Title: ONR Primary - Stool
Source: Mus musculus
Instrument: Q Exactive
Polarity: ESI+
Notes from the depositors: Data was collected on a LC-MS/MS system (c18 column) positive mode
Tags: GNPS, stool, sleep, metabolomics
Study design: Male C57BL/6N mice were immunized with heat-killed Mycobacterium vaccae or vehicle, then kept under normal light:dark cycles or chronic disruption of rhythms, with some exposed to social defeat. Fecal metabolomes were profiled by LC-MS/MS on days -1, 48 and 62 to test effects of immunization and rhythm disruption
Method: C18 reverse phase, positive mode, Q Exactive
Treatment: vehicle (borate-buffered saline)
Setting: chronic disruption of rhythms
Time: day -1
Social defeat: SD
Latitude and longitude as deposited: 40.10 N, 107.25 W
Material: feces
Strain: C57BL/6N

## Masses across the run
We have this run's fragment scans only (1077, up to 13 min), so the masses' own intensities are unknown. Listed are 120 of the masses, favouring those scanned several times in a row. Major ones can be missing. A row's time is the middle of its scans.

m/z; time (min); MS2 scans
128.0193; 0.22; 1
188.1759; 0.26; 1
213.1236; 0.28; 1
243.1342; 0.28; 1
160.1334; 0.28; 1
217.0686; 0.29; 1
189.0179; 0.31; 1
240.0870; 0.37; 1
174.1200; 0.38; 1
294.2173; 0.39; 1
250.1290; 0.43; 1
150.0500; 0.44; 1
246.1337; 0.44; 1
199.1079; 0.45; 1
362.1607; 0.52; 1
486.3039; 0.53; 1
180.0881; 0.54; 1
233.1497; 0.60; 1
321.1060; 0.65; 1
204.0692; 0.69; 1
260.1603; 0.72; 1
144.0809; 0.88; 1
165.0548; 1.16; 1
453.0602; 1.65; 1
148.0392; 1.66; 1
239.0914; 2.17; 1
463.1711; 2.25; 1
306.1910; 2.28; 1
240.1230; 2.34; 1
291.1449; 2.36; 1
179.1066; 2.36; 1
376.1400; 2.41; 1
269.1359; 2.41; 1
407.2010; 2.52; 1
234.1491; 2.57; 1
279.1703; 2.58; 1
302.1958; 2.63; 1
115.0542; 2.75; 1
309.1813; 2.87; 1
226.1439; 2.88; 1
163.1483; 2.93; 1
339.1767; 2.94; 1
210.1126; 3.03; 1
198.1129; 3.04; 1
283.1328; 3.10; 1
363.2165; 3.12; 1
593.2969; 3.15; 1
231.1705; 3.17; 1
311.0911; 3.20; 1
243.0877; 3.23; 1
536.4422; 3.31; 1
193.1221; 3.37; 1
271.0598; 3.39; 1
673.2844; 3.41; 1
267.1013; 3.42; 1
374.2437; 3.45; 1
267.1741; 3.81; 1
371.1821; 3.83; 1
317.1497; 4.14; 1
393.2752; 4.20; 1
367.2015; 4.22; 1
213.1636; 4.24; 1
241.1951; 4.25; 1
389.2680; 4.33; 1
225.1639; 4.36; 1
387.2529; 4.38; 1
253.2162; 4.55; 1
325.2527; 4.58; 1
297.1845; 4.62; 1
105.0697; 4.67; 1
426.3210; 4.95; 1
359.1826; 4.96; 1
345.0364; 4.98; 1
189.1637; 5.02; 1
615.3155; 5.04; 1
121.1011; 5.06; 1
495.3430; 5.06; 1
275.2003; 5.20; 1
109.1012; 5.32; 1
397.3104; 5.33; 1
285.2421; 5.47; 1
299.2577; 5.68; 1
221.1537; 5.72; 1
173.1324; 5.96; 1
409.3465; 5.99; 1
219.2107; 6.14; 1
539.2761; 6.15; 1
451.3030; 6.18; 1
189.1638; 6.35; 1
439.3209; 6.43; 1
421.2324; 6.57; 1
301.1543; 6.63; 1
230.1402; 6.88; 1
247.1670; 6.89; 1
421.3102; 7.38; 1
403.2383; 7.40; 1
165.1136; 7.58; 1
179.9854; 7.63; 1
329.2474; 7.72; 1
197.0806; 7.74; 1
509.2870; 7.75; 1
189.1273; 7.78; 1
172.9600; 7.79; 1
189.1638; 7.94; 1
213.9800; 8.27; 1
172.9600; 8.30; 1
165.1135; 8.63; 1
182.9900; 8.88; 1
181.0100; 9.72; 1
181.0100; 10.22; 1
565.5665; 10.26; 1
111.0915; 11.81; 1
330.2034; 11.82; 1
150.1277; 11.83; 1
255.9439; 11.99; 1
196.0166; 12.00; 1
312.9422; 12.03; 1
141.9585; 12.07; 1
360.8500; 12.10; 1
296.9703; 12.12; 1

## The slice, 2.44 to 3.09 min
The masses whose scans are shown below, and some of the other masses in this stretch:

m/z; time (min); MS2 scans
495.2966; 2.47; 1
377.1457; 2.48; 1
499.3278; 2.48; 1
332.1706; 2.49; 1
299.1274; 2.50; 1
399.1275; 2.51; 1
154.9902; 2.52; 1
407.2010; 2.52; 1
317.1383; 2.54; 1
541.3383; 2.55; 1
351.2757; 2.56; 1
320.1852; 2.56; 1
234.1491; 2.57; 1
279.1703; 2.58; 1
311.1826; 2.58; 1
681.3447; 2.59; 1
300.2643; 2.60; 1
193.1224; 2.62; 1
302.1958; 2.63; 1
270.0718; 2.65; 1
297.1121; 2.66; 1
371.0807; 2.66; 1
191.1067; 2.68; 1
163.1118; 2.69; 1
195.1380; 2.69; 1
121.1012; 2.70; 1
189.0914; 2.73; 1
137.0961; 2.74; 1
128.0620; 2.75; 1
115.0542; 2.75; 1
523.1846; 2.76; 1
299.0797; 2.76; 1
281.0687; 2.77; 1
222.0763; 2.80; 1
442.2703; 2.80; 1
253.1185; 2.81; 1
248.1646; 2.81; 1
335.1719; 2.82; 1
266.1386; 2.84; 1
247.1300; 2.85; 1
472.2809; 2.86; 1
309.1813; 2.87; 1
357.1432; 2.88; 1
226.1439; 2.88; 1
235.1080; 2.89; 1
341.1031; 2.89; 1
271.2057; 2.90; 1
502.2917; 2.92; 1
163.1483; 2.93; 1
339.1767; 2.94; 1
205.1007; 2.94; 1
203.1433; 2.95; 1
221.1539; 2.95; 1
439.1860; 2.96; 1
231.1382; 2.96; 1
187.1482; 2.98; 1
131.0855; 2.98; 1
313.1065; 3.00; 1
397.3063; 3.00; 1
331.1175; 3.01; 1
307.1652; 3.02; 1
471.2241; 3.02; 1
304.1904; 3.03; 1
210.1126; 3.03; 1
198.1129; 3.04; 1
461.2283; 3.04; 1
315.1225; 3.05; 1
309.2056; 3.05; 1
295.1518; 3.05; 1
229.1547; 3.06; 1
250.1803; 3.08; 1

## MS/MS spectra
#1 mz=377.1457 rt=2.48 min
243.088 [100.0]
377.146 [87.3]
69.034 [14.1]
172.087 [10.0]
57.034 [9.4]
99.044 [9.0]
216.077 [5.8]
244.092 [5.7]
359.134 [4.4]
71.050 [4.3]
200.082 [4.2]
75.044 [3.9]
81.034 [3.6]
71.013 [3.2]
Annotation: [M+H]+, C17H20N4O6, Cc1cc2nc3c(O)nc(=O)nc-3n(CC(O)C(O)C(O)CO)c2cc1C, Riboflavin [level 2].
Assigned peaks:
  377.146 precursor
  243.088 C12H11N4O2+ from *n1c2nc(=O)nc(O)c-2nc2cc(C)c(C)cc21
  216.077 C11H10N3O2+
  200.082 C11H10N3O+
  172.087 C10H10N3+
  99.044 C5H7O2+
  81.034 C5H5O+
  75.044 C3H7O2+
  71.050 C4H7O+
  71.013 C3H3O2+
  69.034 C4H5O+
  57.034 C3H5O+

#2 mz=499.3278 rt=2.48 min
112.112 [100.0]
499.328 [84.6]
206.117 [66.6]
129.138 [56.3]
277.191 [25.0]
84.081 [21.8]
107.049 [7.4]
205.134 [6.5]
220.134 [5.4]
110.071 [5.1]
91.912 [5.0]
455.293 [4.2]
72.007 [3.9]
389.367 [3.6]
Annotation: Tentatively O=C(CCc1ccccc1O)NCCCNCCCCNCCCNC(=O)CCc1ccccc1O or a related isomer (C28H42N4O4, [M+H]+). Class: Phenols.
Assigned peaks:
  499.328 precursor
  277.191 C16H25N2O2+
  220.134 C13H18NO2+
  206.117 C12H16NO2+
  205.134 C12H17N2O+
  129.138 C7H17N2+
  112.112 C7H14N+
  110.071 C5H8N3+
  107.049 C7H7O+
  84.081 C5H10N+
Candidates for C28H42N4O4 [M+H]+, with the chance of each:
  O=C(CCc1ccccc1O)NCCCNCCCCNCCCNC(=O)CCc1ccccc1O 17%
  NCCCNCCCCN(CCCNC(=O)CCc1ccc(O)cc1)C(=O)CCc1ccc(O)cc1 (in silico) 7%
  O=C(CCc1ccc(O)cc1)NCCCNCCCCNCCCNC(=O)CCc1ccc(O)cc1 4%
  not listed 72%

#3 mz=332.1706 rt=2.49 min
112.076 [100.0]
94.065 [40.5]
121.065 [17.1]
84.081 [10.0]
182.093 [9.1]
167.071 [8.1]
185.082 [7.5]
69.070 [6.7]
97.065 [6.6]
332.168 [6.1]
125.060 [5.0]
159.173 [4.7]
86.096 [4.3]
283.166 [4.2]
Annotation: Tentative composition C15H26NO7+.
Assigned peaks:
  332.168 precursor
  185.082 C9H13O4+
  167.071 C9H11O3+
  125.060 C7H9O2+
  121.065 C8H9O+
  112.076 C6H10NO+
  97.065 C6H9O+
  94.065 C6H8N+
  86.096 C5H12N+
  84.081 C5H10N+
  69.070 C5H9+

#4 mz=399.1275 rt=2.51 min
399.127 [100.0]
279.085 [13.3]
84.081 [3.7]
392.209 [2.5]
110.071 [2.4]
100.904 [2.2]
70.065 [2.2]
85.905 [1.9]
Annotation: Comes out with scan 1, and together they fit one molecule, C17H20N4O6, as [M+H]+ there and [M+Na]+ here. C17H20N4O6, seen as [M+Na]+; assigned to Riboflavin, Cc1cc2nc3c(=O)[nH]c(=O)nc-3n(CC(O)C(O)C(O)CO)c2cc1C. This scan alone may not settle the call.
Assigned peaks:
  399.127 precursor
  110.071 C5H8N3+
  84.081 C5H10N+
  70.065 C4H8N+
Candidates for C17H20N4O6 [M+Na]+, with the chance of each:
  Riboflavin, Cc1cc2nc3c(=O)[nH]c(=O)nc-3n(CC(O)C(O)C(O)CO)c2cc1C 92%
  not listed 8%

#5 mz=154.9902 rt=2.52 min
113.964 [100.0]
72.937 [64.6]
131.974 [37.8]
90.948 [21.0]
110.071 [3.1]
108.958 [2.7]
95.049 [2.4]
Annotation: Reads as inorganic or metal-containing ion.

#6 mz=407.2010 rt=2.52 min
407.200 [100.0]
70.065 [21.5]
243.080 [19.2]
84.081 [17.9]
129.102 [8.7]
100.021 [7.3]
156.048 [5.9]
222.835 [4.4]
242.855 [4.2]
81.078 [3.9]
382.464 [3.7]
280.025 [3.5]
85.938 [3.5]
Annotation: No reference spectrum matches. Tentative formulas, best first: C21H31N2O4S+ 0.09. Low-mass fragments fit 129.102 C6H13N2O+, 84.081 C5H10N+, 70.065 C4H8N+. Often a marker: 84.081 (lysine or pipecolate immonium), 70.065 (proline immonium); isomers are possible.

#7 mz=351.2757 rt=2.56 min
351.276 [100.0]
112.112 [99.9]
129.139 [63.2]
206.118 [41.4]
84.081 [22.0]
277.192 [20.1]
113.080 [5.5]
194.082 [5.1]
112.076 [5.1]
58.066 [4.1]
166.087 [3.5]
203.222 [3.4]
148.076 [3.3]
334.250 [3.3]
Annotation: C19H35N4O2+; most likely C19H34N4O2 as [M+H]+. No structure assigned. Class: Phenols.
Assigned peaks:
  351.276 precursor
  277.192 C16H25N2O2+
  206.118 C12H16NO2+
  129.139 C7H17N2+
  112.112 C7H14N+
  112.076 C6H10NO+
  84.081 C5H10N+
  58.066 C3H8N+
Candidates for C19H34N4O2 [M+H]+, with the chance of each:
  NCCCNCCCCNCCCNC(=O)CCc1ccc(O)cc1 45%
  NCCCNCCCCNCCCNC(=O)CCc1ccccc1O 6%
  NCCCNCCCCNCCCNC(=O)CCc1cccc(O)c1 5%
  not listed 44%

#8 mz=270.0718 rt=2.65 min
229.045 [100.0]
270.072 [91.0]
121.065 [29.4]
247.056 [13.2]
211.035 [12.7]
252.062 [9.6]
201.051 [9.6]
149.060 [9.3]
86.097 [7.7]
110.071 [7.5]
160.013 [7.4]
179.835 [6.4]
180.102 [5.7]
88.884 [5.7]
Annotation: Ion C10H12N3O6+; neutral C10H11N3O6, RDBE 7; structure open.
Assigned peaks:
  270.072 precursor
  252.062 C10H10N3O5+
  229.045 C8H9N2O6+
  211.035 C8H7N2O5+
  201.051 C7H9N2O5+
  149.060 C9H9O2+
  121.065 C8H9O+
  110.071 C5H8N3+

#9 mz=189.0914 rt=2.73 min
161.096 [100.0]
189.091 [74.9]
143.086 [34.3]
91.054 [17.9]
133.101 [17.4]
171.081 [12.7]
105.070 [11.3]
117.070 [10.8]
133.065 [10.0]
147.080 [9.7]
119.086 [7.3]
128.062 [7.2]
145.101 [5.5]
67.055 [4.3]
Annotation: Ion formula C12H13O2+; adduct and structure open.
Assigned peaks:
  189.091 precursor
  171.081 C12H11O+
  161.096 C11H13O+
  147.080 C10H11O+
  145.101 C11H13+
  143.086 C11H11+
  133.101 C10H13+
  133.065 C9H9O+
  119.086 C9H11+
  117.070 C9H9+
  105.070 C8H9+
  91.054 C7H7+
  67.055 C5H7+

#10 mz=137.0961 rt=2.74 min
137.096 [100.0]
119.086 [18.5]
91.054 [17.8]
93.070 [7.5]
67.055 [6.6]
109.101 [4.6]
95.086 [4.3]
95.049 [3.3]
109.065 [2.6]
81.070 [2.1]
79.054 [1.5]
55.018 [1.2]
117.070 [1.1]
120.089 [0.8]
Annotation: Ion formula C9H13O+; adduct and structure open.
Assigned peaks:
  137.096 precursor
  119.086 C9H11+
  109.101 C8H13+
  109.065 C7H9O+
  95.086 C7H11+
  95.049 C6H7O+
  93.070 C7H9+
  91.054 C7H7+
  81.070 C6H9+
  79.054 C6H7+
  67.055 C5H7+
  55.018 C3H3O+

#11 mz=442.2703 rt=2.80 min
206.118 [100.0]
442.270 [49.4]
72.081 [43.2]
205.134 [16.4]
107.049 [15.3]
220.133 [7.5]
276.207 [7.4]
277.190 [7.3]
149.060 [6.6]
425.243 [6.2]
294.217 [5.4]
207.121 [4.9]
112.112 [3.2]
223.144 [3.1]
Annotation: C25H36N3O4+; most likely C25H35N3O4 as [M+H]+. No structure assigned. Class: Phenols.
Assigned peaks:
  442.270 precursor
  425.243 C25H33N2O4+
  294.217 C16H28N3O2+
  277.190 C16H25N2O2+
  276.207 C16H26N3O+
  220.133 C13H18NO2+
  206.118 C12H16NO2+
  205.134 C12H17N2O+
  149.060 C9H9O2+
  107.049 C7H7O+
  72.081 C4H10N+
Candidates for C25H35N3O4 [M+H]+, with the chance of each:
  NCCCCN(CCCNC(=O)CCc1ccc(O)cc1)C(=O)CCc1ccc(O)cc1 (in silico) 17%
  O=C(CCc1ccc(O)cc1)NCCCCNCCCNC(=O)CCc1ccc(O)cc1 (in silico) 3%
  not listed 80%

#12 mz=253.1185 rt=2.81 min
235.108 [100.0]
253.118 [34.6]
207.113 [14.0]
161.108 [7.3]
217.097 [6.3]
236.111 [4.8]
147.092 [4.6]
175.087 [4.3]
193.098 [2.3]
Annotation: C12H17N2O4+; most likely C12H16N2O4 as [M+H]+. No structure assigned.
Assigned peaks:
  253.118 precursor
  235.108 C12H15N2O3+
  217.097 C12H13N2O2+
  207.113 C11H15N2O2+
  175.087 C10H11N2O+
  161.108 C10H13N2+
  147.092 C9H11N2+
Candidates for C12H16N2O4 [M+H]+, with the chance of each:
  3-ethyl-2,5-pyrazinedipropanoic acid, CCc1nc(CCC(=O)O)cnc1CCC(=O)O 32%
  Cc1nc(CCC(=O)O)c(C)nc1CCC(=O)O 13%
  OCC1Cc2nc3c(nc2CO1)C(CO)OCC3 5%
  not listed 50%

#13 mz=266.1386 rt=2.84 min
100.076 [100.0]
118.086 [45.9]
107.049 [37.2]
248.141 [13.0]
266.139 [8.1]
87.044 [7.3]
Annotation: Ion formula C14H20NO4+; adduct and structure open.
Assigned peaks:
  266.139 precursor
  118.086 C5H12NO2+
  107.049 C7H7O+
  100.076 C5H10NO+
  87.044 C4H7O2+

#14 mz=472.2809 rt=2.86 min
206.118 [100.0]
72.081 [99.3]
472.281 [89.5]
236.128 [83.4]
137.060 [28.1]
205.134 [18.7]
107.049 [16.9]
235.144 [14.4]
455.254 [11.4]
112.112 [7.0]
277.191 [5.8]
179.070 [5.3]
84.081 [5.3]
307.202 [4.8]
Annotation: C26H38N3O5+; most likely C26H37N3O5 as [M+H]+. No structure assigned. Class: Phenols.
Assigned peaks:
  472.281 precursor
  455.254 C26H35N2O5+
  307.202 C17H27N2O3+
  277.191 C16H25N2O2+
  236.128 C13H18NO3+
  235.144 C13H19N2O2+
  206.118 C12H16NO2+
  205.134 C12H17N2O+
  179.070 C10H11O3+
  137.060 C8H9O2+
  112.112 C7H14N+
  107.049 C7H7O+
  84.081 C5H10N+
  72.081 C4H10N+
Candidates for C26H37N3O5 [M+H]+, with the chance of each:
  COc1cc(CCC(=O)NCCCN(CCCCN)C(=O)CCc2ccc(O)cc2)ccc1O (in silico) 12%
  COc1cc(CCC(=O)N(CCCCN)CCCNC(=O)CCc2ccc(O)cc2)ccc1O (in silico) 5%
  not listed 83%

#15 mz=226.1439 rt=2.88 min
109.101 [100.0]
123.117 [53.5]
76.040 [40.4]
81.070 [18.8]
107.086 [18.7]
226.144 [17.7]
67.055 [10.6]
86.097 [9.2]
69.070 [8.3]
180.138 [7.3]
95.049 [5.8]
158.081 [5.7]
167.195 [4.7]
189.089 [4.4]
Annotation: Ion formula C12H20NO3+; adduct and structure open. Class: Carboxylic acids and derivatives.
Assigned peaks:
  226.144 precursor
  180.138 C11H18NO+
  158.081 C7H12NO3+
  123.117 C9H15+
  109.101 C8H13+
  107.086 C8H11+
  95.049 C6H7O+
  86.097 C5H12N+
  81.070 C6H9+
  76.040 C2H6NO2+
  69.070 C5H9+
  67.055 C5H7+

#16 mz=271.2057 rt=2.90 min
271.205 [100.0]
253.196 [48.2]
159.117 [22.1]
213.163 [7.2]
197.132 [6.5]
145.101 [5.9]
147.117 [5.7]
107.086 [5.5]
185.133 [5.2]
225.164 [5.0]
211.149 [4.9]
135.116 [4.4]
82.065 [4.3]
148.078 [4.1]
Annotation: Ion formula C19H27O+; adduct and structure open. Class: Steroids and steroid derivatives.
Assigned peaks:
  271.205 precursor
  253.196 C19H25+
  225.164 C17H21+
  213.163 C16H21+
  211.149 C16H19+
  197.132 C15H17+
  185.133 C14H17+
  159.117 C12H15+
  147.117 C11H15+
  145.101 C11H13+
  135.116 C10H15+
  107.086 C8H11+

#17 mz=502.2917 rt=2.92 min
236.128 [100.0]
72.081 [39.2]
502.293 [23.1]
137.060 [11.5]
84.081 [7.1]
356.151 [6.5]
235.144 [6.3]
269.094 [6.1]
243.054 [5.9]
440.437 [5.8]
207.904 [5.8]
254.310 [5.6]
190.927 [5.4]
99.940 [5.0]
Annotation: C27H40N3O6+; most likely C27H39N3O6 as [M+H]+. No structure assigned. Class: Phenols.
Assigned peaks:
  502.293 precursor
  236.128 C13H18NO3+
  235.144 C13H19N2O2+
  137.060 C8H9O2+
  84.081 C5H10N+
  72.081 C4H10N+
Candidates for C27H39N3O6 [M+H]+, with the chance of each:
  COc1cc(CCC(=O)NCCCCNCCCNC(=O)CCc2ccc(O)c(OC)c2)ccc1O (in silico) 16%
  COc1ccc(CCC(=O)NCCCCNCCCNC(=O)CCc2ccc(OC)c(O)c2)cc1O (in silico) 3%
  not listed 81%

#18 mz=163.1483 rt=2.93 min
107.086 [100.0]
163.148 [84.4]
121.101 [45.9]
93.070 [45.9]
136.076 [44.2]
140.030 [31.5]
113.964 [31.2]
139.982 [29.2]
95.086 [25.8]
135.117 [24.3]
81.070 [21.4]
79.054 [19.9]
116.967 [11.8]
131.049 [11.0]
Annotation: Ion formula C12H19+; adduct and structure open.
Assigned peaks:
  163.148 precursor
  135.117 C10H15+
  121.101 C9H13+
  107.086 C8H11+
  95.086 C7H11+
  93.070 C7H9+
  81.070 C6H9+
  79.054 C6H7+

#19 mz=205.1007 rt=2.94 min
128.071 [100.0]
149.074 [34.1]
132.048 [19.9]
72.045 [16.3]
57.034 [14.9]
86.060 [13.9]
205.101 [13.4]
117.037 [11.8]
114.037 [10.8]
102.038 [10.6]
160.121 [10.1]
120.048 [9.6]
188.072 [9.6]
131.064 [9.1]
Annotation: C8H17N2O2S+; most likely C8H16N2O2S as [M+H]+. No structure assigned. Class: Carboxylic acids and derivatives.
Assigned peaks:
  205.101 precursor
  149.074 C5H13N2OS+
  132.048 C5H10NOS+
  131.064 C5H11N2S+
  128.071 C6H10NO2+
  120.048 C4H10NOS+
  117.037 C5H9OS+
  114.037 C5H8NS+
  102.038 C4H8NS+
  86.060 C4H8NO+
  72.045 C3H6NO+
  57.034 C3H5O+
Candidates for C8H16N2O2S [M+H]+, with the chance of each:
  CCC(=O)NCCC(=O)NCCS (in silico) 15%
  not listed 85%

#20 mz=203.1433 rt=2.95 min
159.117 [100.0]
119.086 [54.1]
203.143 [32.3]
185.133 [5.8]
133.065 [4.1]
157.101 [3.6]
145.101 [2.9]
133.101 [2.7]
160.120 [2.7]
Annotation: Ion formula C14H19O+; adduct and structure open. May be an in-source fragment.
Assigned peaks:
  203.143 precursor
  185.133 C14H17+
  159.117 C12H15+
  133.065 C9H9O+
  119.086 C9H11+

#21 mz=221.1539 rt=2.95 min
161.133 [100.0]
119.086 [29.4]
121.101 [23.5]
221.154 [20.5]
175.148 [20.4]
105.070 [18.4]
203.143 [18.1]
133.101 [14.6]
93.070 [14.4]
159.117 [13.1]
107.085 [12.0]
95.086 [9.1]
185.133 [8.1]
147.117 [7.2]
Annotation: C14H21O2+; most likely C14H20O2 as [M+H]+. No structure assigned.
Assigned peaks:
  221.154 precursor
  203.143 C14H19O+
  185.133 C14H17+
  175.148 C13H19+
  161.133 C12H17+
  159.117 C12H15+
  147.117 C11H15+
  133.101 C10H13+
  121.101 C9H13+
  119.086 C9H11+
  107.085 C8H11+
  105.070 C8H9+
  95.086 C7H11+
  93.070 C7H9+

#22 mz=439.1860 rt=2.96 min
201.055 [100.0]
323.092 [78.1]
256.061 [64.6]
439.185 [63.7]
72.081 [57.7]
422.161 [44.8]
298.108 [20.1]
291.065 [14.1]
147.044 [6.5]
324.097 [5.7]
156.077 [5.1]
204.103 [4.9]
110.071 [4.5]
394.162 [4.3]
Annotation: Tentative composition C24H27N2O6+.
Assigned peaks:
  439.185 precursor
  422.161 C24H24NO6+
  323.092 C19H15O5+
  298.108 C17H16NO4+
  291.065 C18H11O4+
  256.061 C14H10NO4+
  204.103 C12H14NO2+
  201.055 C12H9O3+
  147.044 C9H7O2+
  72.081 C4H10N+

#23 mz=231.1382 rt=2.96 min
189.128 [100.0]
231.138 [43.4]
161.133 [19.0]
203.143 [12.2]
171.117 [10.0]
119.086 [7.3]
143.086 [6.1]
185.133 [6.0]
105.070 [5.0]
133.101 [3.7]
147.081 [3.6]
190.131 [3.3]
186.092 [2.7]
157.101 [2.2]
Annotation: Ion formula C15H19O2+; adduct and structure open.
Assigned peaks:
  231.138 precursor
  203.143 C14H19O+
  189.128 C13H17O+
  185.133 C14H17+
  171.117 C13H15+
  161.133 C12H17+
  143.086 C11H11+
  119.086 C9H11+
  105.070 C8H9+

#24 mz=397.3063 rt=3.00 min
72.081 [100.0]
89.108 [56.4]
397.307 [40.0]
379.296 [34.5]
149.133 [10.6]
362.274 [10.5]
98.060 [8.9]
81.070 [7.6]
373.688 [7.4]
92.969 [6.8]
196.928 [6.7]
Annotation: C22H41N2O4+; most likely C22H40N2O4 as [M+H]+. No structure assigned.
Assigned peaks:
  397.307 precursor
  379.296 C22H39N2O3+
  149.133 C11H17+
  98.060 C5H8NO+
  89.108 C4H13N2+
  81.070 C6H9+
  72.081 C4H10N+

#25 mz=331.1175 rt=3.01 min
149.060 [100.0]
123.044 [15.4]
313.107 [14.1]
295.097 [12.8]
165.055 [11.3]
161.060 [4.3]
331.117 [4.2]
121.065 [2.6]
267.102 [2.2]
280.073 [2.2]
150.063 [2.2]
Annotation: C18H19O6+; most likely C18H18O6 as [M+H]+. No structure assigned. Class: Furanoid lignans.
Assigned peaks:
  331.117 precursor
  313.107 C18H17O5+
  295.097 C18H15O4+
  165.055 C9H9O3+
  161.060 C10H9O2+
  149.060 C9H9O2+
  123.044 C7H7O2+
Candidates for C18H18O6 [M+H]+, with the chance of each:
  3,4-bis[(3,4-dihydroxyphenyl)methyl]oxolan-2-one, O=C1OCC(Cc2ccc(O)c(O)c2)C1Cc1ccc(O)c(O)c1 13%
  O=C1OCC(Cc2cc(O)cc(O)c2)C1Cc1cc(O)cc(O)c1 (in silico) 6%
  not listed 81%

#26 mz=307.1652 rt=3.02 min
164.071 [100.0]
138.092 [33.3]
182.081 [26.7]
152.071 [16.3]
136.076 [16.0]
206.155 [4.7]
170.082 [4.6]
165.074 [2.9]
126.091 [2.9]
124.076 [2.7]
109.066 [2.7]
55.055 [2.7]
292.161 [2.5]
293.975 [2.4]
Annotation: Ion formula C16H23N2O4+; adduct and structure open.
Assigned peaks:
  206.155 C13H20NO+
  182.081 C9H12NO3+
  170.082 C8H12NO3+
  164.071 C9H10NO2+
  152.071 C8H10NO2+
  138.092 C8H12NO+
  136.076 C8H10NO+

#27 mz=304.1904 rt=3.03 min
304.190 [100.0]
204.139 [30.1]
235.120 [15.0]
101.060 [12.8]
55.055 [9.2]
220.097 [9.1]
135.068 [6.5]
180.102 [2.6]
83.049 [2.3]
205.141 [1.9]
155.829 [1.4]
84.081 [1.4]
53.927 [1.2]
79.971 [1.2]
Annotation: Ion formula C18H26NO3+; adduct and structure open.
Assigned peaks:
  304.190 precursor
  235.120 C13H17NO3+•
  220.097 C12H14NO3+
  204.139 C13H18NO+
  180.102 C10H14NO2+
  135.068 C8H9NO+•
  101.060 C5H9O2+
  84.081 C5H10N+
  83.049 C5H7O+
  55.055 C4H7+

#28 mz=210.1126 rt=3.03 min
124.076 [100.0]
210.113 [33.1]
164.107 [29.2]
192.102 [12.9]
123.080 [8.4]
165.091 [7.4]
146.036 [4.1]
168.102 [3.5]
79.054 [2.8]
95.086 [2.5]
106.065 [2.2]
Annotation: C11H16NO3+; most likely C11H15NO3 as [M+H]+. No structure assigned.
Assigned peaks:
  210.113 precursor
  192.102 C11H14NO2+
  165.091 C10H13O2+
  164.107 C10H14NO+
  124.076 C7H10NO+
  123.080 C8H11O+

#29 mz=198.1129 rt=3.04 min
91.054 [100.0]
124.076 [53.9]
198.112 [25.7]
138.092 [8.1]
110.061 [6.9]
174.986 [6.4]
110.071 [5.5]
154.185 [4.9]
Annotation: Ion formula C10H16NO3+; adduct and structure open.
Assigned peaks:
  198.112 precursor
  138.092 C8H12NO+
  124.076 C7H10NO+
  110.061 C6H8NO+
  91.054 C7H7+

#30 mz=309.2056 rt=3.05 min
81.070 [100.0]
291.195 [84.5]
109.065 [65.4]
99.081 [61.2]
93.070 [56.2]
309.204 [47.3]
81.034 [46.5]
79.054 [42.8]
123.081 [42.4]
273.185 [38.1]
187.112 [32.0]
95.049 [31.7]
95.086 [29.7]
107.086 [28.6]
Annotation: Ion formula C18H29O4+; adduct and structure open.
Assigned peaks:
  309.204 precursor
  291.195 C18H27O3+
  273.185 C18H25O2+
  123.081 C8H11O+
  109.065 C7H9O+
  107.086 C8H11+
  99.081 C6H11O+
  95.086 C7H11+
  95.049 C6H7O+
  93.070 C7H9+
  81.070 C6H9+
  81.034 C5H5O+
  79.054 C6H7+

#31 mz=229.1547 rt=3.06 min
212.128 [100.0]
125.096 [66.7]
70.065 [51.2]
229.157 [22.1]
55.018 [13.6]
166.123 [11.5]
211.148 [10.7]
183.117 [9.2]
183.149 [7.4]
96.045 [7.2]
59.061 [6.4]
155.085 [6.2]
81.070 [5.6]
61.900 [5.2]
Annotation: C11H21N2O3+; most likely C11H20N2O3 as [M+H]+. No structure assigned. Class: Carboxylic acids and derivatives.
Assigned peaks:
  229.157 precursor
  212.128 C11H18NO3+
  183.149 C10H19N2O+
  166.123 C10H16NO+
  125.096 C8H13O+
  96.045 C5H6NO+
  81.070 C6H9+
  70.065 C4H8N+
  59.061 C2H7N2+
  55.018 C3H3O+

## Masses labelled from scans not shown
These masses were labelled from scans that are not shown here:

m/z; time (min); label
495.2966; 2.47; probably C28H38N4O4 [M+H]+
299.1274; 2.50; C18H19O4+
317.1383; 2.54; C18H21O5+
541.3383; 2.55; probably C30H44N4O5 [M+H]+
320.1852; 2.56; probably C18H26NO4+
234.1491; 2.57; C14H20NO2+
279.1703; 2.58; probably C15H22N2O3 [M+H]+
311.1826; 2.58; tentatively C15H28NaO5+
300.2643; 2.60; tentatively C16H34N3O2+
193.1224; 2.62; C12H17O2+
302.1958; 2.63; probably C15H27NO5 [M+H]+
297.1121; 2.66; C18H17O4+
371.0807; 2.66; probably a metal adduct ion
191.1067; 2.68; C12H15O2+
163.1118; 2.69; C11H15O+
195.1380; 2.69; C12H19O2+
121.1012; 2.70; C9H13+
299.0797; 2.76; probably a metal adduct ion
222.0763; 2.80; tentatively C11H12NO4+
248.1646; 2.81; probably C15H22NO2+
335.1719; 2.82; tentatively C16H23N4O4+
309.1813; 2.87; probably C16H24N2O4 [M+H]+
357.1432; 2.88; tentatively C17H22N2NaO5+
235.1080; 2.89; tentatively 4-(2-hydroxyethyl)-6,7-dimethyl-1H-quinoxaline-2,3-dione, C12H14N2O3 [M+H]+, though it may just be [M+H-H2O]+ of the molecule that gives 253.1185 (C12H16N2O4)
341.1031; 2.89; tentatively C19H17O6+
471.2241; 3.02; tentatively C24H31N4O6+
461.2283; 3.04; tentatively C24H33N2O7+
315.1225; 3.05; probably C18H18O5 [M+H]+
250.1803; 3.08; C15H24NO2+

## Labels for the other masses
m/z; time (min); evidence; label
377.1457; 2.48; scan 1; putatively Riboflavin, C17H20N4O6 [M+H]+
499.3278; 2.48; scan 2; tentatively O=C(CCc1ccccc1O)NCCCNCCCCNCCCNC(=O)CCc1ccccc1O or an isomer, C28H42N4O4 [M+H]+
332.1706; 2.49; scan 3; tentatively C15H26NO7+
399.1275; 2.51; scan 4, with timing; probably [M+Na]+ of the molecule that gives 377.1457 (putatively Riboflavin)
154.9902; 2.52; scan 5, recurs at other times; probably an inorganic or metal-containing ion (perhaps background, or a peak's tail)
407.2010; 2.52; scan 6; no label
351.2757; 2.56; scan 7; probably C19H34N4O2 [M+H]+
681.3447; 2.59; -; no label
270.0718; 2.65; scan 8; C10H12N3O6+
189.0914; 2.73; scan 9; C12H13O2+
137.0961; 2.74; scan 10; C9H13O+
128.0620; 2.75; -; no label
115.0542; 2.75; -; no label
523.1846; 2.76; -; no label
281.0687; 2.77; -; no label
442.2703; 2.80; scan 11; probably C25H35N3O4 [M+H]+
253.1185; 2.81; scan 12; probably C12H16N2O4 [M+H]+
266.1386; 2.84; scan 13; C14H20NO4+
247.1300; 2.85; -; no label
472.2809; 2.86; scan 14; probably C26H37N3O5 [M+H]+
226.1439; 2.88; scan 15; C12H20NO3+
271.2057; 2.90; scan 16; C19H27O+
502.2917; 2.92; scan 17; probably C27H39N3O6 [M+H]+
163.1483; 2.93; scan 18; C12H19+
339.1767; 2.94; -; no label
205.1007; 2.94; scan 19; probably C8H16N2O2S [M+H]+
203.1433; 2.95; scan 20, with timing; probably [M+H-H2O]+ of the molecule that gives 221.1539 (C14H20O2)
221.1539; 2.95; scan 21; probably C14H20O2 [M+H]+
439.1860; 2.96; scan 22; tentatively C24H27N2O6+
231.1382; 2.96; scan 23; C15H19O2+
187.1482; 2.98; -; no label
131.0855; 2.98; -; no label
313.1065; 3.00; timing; probably [M+H-H2O]+ of the molecule that gives 331.1175 (C18H18O6)
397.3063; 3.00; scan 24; probably C22H40N2O4 [M+H]+
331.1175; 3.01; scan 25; probably C18H18O6 [M+H]+
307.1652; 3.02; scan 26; C16H23N2O4+
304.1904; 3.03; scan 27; C18H26NO3+
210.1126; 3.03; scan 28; probably C11H15NO3 [M+H]+
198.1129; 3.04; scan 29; C10H16NO3+
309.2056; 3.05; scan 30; C18H29O4+
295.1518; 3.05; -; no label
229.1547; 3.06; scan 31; probably C11H20N2O3 [M+H]+

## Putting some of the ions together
- At 2.48 min, 2 masses probably come from one molecule, putatively Riboflavin (C17H20N4O6): 377.1457 [M+H]+ and 399.1275 [M+Na]+.
- At 2.95 min, 2 masses probably come from one molecule, C14H20O2: 221.1539 [M+H]+ and 203.1433 [M+H-H2O]+.
- At 3.01 min, 2 masses probably come from one molecule, C18H18O6: 331.1175 [M+H]+ and 313.1065 [M+H-H2O]+.